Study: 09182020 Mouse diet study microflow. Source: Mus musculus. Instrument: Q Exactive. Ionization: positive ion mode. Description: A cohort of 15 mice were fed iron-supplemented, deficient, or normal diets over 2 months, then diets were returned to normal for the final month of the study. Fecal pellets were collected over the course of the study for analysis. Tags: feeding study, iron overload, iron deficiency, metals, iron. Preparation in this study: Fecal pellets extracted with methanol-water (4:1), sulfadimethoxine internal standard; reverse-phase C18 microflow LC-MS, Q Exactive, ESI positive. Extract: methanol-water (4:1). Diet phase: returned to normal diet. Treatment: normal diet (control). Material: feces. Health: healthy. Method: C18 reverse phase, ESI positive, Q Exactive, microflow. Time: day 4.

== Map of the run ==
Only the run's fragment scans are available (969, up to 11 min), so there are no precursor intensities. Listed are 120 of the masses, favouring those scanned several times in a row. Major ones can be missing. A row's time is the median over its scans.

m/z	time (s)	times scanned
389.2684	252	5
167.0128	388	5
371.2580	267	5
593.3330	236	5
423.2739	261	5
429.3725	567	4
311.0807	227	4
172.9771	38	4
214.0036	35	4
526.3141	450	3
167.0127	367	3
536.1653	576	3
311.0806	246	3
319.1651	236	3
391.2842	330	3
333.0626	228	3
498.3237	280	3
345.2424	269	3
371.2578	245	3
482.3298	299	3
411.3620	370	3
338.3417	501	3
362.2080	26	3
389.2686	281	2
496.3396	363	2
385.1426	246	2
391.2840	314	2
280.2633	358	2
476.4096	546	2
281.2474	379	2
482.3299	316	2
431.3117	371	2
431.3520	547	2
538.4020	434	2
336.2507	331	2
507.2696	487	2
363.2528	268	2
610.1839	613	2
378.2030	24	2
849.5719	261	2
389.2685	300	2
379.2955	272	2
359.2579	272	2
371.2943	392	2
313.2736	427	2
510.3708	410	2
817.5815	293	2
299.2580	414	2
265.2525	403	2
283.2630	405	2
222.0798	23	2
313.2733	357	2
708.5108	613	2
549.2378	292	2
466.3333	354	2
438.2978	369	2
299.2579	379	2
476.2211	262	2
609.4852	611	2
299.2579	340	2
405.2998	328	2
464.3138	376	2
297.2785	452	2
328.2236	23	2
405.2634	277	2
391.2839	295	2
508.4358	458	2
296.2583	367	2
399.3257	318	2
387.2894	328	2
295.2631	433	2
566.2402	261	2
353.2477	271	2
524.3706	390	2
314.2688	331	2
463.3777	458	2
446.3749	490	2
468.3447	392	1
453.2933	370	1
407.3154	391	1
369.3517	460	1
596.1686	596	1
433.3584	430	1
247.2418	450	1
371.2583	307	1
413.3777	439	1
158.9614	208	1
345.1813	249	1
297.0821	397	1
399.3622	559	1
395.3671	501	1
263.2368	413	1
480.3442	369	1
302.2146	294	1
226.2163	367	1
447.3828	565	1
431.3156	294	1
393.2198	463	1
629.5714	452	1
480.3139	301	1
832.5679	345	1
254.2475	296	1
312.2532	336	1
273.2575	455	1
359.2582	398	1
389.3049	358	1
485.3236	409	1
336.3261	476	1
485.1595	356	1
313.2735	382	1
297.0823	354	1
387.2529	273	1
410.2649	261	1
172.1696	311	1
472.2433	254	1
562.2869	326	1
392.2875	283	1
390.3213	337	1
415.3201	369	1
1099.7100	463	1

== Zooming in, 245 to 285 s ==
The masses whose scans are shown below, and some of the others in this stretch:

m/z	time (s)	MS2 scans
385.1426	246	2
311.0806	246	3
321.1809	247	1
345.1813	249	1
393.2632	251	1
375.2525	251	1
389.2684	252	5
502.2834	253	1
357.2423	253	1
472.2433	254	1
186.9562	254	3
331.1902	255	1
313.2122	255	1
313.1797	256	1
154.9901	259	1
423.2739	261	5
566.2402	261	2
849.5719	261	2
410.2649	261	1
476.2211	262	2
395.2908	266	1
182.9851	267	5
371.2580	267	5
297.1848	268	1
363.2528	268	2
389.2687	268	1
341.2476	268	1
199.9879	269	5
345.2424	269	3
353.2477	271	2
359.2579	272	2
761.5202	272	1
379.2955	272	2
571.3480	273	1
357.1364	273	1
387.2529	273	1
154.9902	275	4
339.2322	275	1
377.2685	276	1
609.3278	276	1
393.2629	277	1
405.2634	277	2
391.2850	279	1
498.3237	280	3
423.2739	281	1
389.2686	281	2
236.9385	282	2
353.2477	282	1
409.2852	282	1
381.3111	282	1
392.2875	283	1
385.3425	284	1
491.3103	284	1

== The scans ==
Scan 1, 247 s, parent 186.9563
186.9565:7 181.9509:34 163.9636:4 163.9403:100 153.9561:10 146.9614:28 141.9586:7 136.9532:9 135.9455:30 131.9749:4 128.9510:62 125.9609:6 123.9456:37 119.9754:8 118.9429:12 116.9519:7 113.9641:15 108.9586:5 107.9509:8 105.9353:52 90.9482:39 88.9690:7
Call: Likely inorganic or metal-containing ion. Estimated probability 0.80.

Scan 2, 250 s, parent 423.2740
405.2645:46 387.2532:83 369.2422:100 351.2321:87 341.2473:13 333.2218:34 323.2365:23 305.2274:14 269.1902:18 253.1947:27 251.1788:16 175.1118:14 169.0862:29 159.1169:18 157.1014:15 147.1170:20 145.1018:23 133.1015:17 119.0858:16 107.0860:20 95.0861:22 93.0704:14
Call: C24H39O6+; most likely C24H38O6 as [M+H]+. No structure assigned. Estimated probability 0.87. Likely class: Steroids and steroid derivatives.
Fragment ions: 405.2645 = C24H37O5+ | 387.2532 = C24H35O4+ | 351.2321 = C24H31O2+ | 341.2473 = C23H33O2+ | 333.2218 = C24H29O+ | 305.2274 = C23H29+ | 175.1118 = C12H15O+ | 169.0862 = C9H13O3+ | 159.1169 = C12H15+ | 157.1014 = C12H13+ | 147.1170 = C11H15+ | 145.1018 = C11H13+ | 133.1015 = C10H13+ | 119.0858 = C9H11+ | 107.0860 = C8H11+ | 95.0861 = C7H11+ | 93.0704 = C7H9+
Possible structures for C24H38O6 [M+H]+ (probability): CC(CCC(=O)O)C1CCC2C3C(O)CC4CC(O)CCC4(C)C3C(=O)C(O)C12C (17%) | CC(CCC(=O)O)C1CCC2C3C(=O)C(O)C4CC(O)CCC4(C)C3CC(O)C12C (13%) | other (70%)

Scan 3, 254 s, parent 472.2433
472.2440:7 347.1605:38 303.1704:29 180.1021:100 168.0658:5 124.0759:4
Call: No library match. Candidate ion formulas, none certain: C21H40NNaO7P+, score 0.36.

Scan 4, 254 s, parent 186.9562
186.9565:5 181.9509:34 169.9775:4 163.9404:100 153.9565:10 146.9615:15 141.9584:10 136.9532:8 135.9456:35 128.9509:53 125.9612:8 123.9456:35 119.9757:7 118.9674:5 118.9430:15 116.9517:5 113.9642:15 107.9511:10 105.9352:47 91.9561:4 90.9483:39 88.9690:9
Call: Likely inorganic or metal-containing ion. Estimated probability 0.80.

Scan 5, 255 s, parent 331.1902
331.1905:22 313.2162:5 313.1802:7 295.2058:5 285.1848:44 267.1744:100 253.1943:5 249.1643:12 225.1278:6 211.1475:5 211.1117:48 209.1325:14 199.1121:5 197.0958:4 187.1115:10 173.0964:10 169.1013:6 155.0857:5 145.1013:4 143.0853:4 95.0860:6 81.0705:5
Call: Tentatively 15-Hydroxy-7-oxodehydroabietic acid, CC(C)(O)c1ccc2c(c1)C(=O)CC1C(C)(C(=O)O)CCCC21C or a related isomer (C20H26O4, [M+H]+). Estimated probability 0.66. Likely class: Prenol lipids.
Fragment ions: 331.1905 = C20H27O4+ precursor | 313.1802 = C20H25O3+ | 285.1848 = C19H25O2+ | 267.1744 = C19H23O+ | 249.1643 = C19H21+ | 225.1278 = C16H17O+ | 211.1117 = C15H15O+ | 209.1325 = C16H17+ | 199.1121 = C14H15O+ | 197.0958 = C14H13O+ | 187.1115 = C13H15O+ | 173.0964 = C12H13O+ | 169.1013 = C13H13+ | 155.0857 = C12H11+ | 145.1013 = C11H13+ | 143.0853 = C11H11+ | 95.0860 = C7H11+ | 81.0705 = C6H9+
Possible structures for C20H26O4 [M+H]+ (probability): 15-Hydroxy-7-oxodehydroabietic acid, CC(C)(O)c1ccc2c(c1)C(=O)CC1C(C)(C(=O)O)CCCC21C (24%) | C=C(CO)c1ccc2c(c1)C(O)CC1C(C)(C(=O)O)CCCC21C (12%) | other (64%)

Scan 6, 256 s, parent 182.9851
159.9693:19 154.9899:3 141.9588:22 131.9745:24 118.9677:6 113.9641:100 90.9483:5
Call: Likely inorganic or metal-containing ion. Estimated probability 0.80.

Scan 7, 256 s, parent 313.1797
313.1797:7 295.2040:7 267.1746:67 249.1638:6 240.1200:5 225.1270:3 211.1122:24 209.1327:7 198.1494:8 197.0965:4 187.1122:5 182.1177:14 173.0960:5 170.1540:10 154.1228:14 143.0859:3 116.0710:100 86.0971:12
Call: Elutes with scan 5, and the two masses fit one molecule, C20H26O4, as [M+H]+ there and [M+H-H2O]+ here. Without that clue: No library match. Formula: undetermined. Neutral losses: CH2O2 to 267.1746. By mass alone: 170.1540 C10H20NO+, 154.1228 C9H16NO+.

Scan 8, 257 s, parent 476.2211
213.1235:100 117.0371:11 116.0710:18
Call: Best ion formula, uncertain: C24H34N3O5S+. Estimated probability 0.84. Likely class: Polypeptides.
Fragment ions: 213.1235 = C10H17N2O3+ | 117.0371 = C5H9OS+ | 116.0710 = C5H10NO2+

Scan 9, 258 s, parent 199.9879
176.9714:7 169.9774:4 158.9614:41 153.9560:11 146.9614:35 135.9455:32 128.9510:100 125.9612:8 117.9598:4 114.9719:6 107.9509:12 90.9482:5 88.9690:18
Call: Likely inorganic or metal-containing ion. Estimated probability 0.80.

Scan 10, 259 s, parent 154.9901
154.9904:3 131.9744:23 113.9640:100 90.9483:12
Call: Likely inorganic or metal-containing ion. Estimated probability 0.80.

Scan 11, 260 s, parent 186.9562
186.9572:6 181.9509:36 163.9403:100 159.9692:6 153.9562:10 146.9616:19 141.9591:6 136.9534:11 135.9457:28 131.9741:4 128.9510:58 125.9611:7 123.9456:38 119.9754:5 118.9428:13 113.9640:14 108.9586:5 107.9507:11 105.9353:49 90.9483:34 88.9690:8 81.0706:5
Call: Likely inorganic or metal-containing ion. Estimated probability 0.80.

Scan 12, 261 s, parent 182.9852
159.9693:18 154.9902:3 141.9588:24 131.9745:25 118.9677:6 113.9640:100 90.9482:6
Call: Likely inorganic or metal-containing ion. Estimated probability 0.80.

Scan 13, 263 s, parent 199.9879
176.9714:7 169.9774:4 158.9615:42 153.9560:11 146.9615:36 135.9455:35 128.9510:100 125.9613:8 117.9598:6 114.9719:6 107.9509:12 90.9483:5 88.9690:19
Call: Likely inorganic or metal-containing ion. Estimated probability 0.80.

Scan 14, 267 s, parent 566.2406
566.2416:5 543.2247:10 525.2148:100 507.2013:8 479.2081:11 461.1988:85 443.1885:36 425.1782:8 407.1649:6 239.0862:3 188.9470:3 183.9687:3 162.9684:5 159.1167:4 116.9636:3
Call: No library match. Candidate ion formulas, none certain: C26H43NNaO7P2+, score 0.15.

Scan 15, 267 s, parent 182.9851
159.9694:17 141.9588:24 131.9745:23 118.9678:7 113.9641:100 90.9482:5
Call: Likely inorganic or metal-containing ion. Estimated probability 0.80.

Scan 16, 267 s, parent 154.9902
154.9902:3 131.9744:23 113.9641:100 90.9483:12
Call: Likely inorganic or metal-containing ion. Estimated probability 0.80.

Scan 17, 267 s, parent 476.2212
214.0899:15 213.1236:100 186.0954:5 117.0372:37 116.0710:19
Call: Best ion formula, uncertain: C24H34N3O5S+. Estimated probability 0.84. Likely class: Polypeptides.
Fragment ions: 214.0899 = C10H16NO2S+ | 213.1236 = C10H17N2O3+ | 186.0954 = C9H16NOS+ | 117.0372 = C5H9OS+ | 116.0710 = C5H10NO2+

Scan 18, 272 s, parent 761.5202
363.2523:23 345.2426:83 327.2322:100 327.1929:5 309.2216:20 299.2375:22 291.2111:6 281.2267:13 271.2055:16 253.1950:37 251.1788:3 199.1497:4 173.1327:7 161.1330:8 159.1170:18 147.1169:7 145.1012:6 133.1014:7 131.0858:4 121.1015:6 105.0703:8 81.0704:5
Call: Best ion formula, uncertain: C44H73O10+. Estimated probability 0.78.
Fragment ions: 345.2426 = C22H33O3+ | 327.2322 = C22H31O2+ | 309.2216 = C22H29O+ | 299.2375 = C21H31O+ | 291.2111 = C22H27+ | 281.2267 = C21H29+ | 271.2055 = C19H27O+ | 253.1950 = C19H25+ | 173.1327 = C13H17+ | 161.1330 = C12H17+ | 159.1170 = C12H15+ | 147.1169 = C11H15+ | 145.1012 = C11H13+ | 133.1014 = C10H13+ | 121.1015 = C9H13+ | 105.0703 = C8H9+ | 81.0704 = C6H9+

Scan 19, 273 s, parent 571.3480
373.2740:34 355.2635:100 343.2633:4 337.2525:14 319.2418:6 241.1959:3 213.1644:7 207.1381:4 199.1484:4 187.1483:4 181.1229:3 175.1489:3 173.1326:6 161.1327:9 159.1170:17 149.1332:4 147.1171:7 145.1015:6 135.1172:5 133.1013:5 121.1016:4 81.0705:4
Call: C30H51O10+; most likely C30H50O10 as [M+H]+. No structure assigned. Some main peaks are unassigned, so the spectrum may be mixed.

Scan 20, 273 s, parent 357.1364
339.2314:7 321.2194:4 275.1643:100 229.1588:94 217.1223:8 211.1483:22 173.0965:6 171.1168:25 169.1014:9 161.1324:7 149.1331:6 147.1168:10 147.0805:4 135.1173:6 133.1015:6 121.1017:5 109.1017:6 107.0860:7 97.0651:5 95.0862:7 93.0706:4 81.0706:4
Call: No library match. Candidate ion formulas, none certain: C17H25O6S+, score 0.71. The first would be C17H24O6S as [M+H]+. Assuming C17H25O6S+: fragments: 275.1643 C17H23O3+, 229.1588 C16H21O+, 217.1223 C14H17O2+, 211.1483 C16H19+, 173.0965 C12H13O+, 171.1168 C13H15+, 169.1014 C13H13+, 161.1324 C12H17+, 149.1331 C11H17+, 147.1168 C11H15+, 147.0805 C10H11O+, 135.1173 C10H15+, 133.1015 C10H13+, 121.1017 C9H13+, 109.1017 C8H13+, 107.0860 C8H11+, 97.0651 C6H9O+, 95.0862 C7H11+, 93.0706 C7H9+, 81.0706 C6H9+.

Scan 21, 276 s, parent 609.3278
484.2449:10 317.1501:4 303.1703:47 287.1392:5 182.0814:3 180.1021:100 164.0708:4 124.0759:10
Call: C33H45N4O7+; most likely C33H44N4O7 as [M+H]+. No structure assigned. Estimated probability 0.86. Likely class: Tetrapyrroles and derivatives.
Fragment ions: 484.2449 = C26H34N3O6+ | 317.1501 = C17H21N2O4+ | 303.1703 = C17H23N2O3+ | 287.1392 = C16H19N2O3+ | 180.1021 = C10H14NO2+ | 124.0759 = C7H10NO+

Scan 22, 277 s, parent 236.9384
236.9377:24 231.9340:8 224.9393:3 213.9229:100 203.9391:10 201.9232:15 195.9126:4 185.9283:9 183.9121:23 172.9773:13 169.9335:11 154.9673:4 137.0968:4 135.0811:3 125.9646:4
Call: Likely inorganic or metal-containing ion. Estimated probability 0.80.

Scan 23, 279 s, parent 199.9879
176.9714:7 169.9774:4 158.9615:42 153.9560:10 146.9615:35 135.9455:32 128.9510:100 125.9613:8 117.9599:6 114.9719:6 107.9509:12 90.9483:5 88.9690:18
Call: Likely inorganic or metal-containing ion. Estimated probability 0.80.

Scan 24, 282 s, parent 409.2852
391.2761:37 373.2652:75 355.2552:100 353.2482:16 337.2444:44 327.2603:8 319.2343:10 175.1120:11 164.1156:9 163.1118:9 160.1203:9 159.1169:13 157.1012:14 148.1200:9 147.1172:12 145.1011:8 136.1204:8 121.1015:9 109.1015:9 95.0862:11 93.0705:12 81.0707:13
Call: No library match. Formula: undetermined. Neutral losses: H2O to 391.2761, 2 H2O to 373.2652, 3 H2O to 355.2552. By mass alone: 163.1118 C11H15O+, 159.1169 C12H15+, 157.1012 C12H13+, 147.1172 C11H15+, 145.1011 C11H13+, 121.1015 C9H13+, 109.1015 C8H13+, 95.0862 C7H11+, 93.0705 C7H9+.

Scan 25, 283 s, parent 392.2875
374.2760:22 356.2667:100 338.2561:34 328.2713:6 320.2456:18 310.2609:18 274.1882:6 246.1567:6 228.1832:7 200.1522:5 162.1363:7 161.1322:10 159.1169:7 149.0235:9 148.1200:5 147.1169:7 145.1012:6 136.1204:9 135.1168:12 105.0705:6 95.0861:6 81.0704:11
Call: Ion formula C24H39O4+; adduct and structure open. The selected precursor is its M+1 isotope peak.

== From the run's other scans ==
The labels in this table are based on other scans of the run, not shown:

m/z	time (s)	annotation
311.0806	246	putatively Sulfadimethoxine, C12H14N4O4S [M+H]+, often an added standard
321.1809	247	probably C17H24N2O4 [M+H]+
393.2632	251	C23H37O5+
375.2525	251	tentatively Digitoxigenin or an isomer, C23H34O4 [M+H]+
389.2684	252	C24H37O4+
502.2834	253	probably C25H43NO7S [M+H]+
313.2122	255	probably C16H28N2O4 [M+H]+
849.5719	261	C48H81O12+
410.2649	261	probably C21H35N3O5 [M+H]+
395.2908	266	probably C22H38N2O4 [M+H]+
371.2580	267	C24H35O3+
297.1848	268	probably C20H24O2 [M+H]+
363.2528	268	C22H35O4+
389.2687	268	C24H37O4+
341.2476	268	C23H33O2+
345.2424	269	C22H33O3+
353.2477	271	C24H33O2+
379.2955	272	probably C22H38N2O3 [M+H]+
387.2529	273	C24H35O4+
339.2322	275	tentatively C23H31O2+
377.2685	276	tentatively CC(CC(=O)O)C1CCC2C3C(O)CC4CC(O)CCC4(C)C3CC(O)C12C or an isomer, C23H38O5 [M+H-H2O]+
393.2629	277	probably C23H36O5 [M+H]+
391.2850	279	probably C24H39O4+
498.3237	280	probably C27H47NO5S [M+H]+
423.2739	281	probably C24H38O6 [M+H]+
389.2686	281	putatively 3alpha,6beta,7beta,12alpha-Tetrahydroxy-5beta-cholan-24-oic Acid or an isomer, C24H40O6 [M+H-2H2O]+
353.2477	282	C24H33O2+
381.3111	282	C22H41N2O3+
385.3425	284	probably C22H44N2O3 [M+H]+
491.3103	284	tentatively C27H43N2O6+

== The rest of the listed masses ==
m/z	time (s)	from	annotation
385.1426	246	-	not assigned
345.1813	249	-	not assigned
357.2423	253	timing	probably [M+H-H2O]+ of the molecule that gives 375.2525 (tentatively Digitoxigenin or an isomer)
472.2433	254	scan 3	not assigned
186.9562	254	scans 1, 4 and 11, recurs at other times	probably an inorganic or metal-containing ion (perhaps background, or a peak's tail)
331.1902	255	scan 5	tentatively 15-Hydroxy-7-oxodehydroabietic acid or an isomer, C20H26O4 [M+H]+
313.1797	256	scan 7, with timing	probably [M+H-H2O]+ of the molecule that gives 331.1902 (tentatively 15-Hydroxy-7-oxodehydroabietic acid or an isomer)
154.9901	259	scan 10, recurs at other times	probably an inorganic or metal-containing ion (perhaps background, or a peak's tail)
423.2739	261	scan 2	probably C24H38O6 [M+H]+
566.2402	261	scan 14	not assigned
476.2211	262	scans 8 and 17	tentatively C24H34N3O5S+
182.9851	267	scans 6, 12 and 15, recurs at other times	probably an inorganic or metal-containing ion (perhaps background, or a peak's tail)
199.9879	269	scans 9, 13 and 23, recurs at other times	probably an inorganic or metal-containing ion (perhaps background, or a peak's tail)
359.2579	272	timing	probably [M+H-2H2O]+ of the molecule that gives 377.2685 (C23H38O5)
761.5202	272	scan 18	tentatively C44H73O10+
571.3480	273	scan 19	probably C30H50O10 [M+H]+ (the spectrum may be mixed)
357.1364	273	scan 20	not assigned
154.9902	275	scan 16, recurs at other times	probably an inorganic or metal-containing ion (perhaps background, or a peak's tail)
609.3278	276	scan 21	probably C33H44N4O7 [M+H]+
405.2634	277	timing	probably [M+H-H2O]+ of the molecule that gives 423.2739 (C24H38O6)
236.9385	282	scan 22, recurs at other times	probably an inorganic or metal-containing ion (perhaps background, or a peak's tail)
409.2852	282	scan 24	not assigned
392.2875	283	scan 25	perhaps an isotope peak of C24H39O4+

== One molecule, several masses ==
- At 251 s, 2 masses probably come from one molecule, tentatively Digitoxigenin or an isomer (C23H34O4): 375.2525 [M+H]+ and 357.2423 [M+H-H2O]+.
- At 255 s, 2 masses probably come from one molecule, tentatively 15-Hydroxy-7-oxodehydroabietic acid or an isomer (C20H26O4): 331.1902 [M+H]+ and 313.1797 [M+H-H2O]+.
- At 276 s, 2 masses probably come from one molecule, tentatively CC(CC(=O)O)C1CCC2C3C(O)CC4CC(O)CCC4(C)C3CC(O)C12C or an isomer (C23H38O5): 377.2685 [M+H-H2O]+ and 359.2579 [M+H-2H2O]+.
- At 281 s, 2 masses probably come from one molecule, C24H38O6: 423.2739 [M+H]+ and 405.2634 [M+H-H2O]+.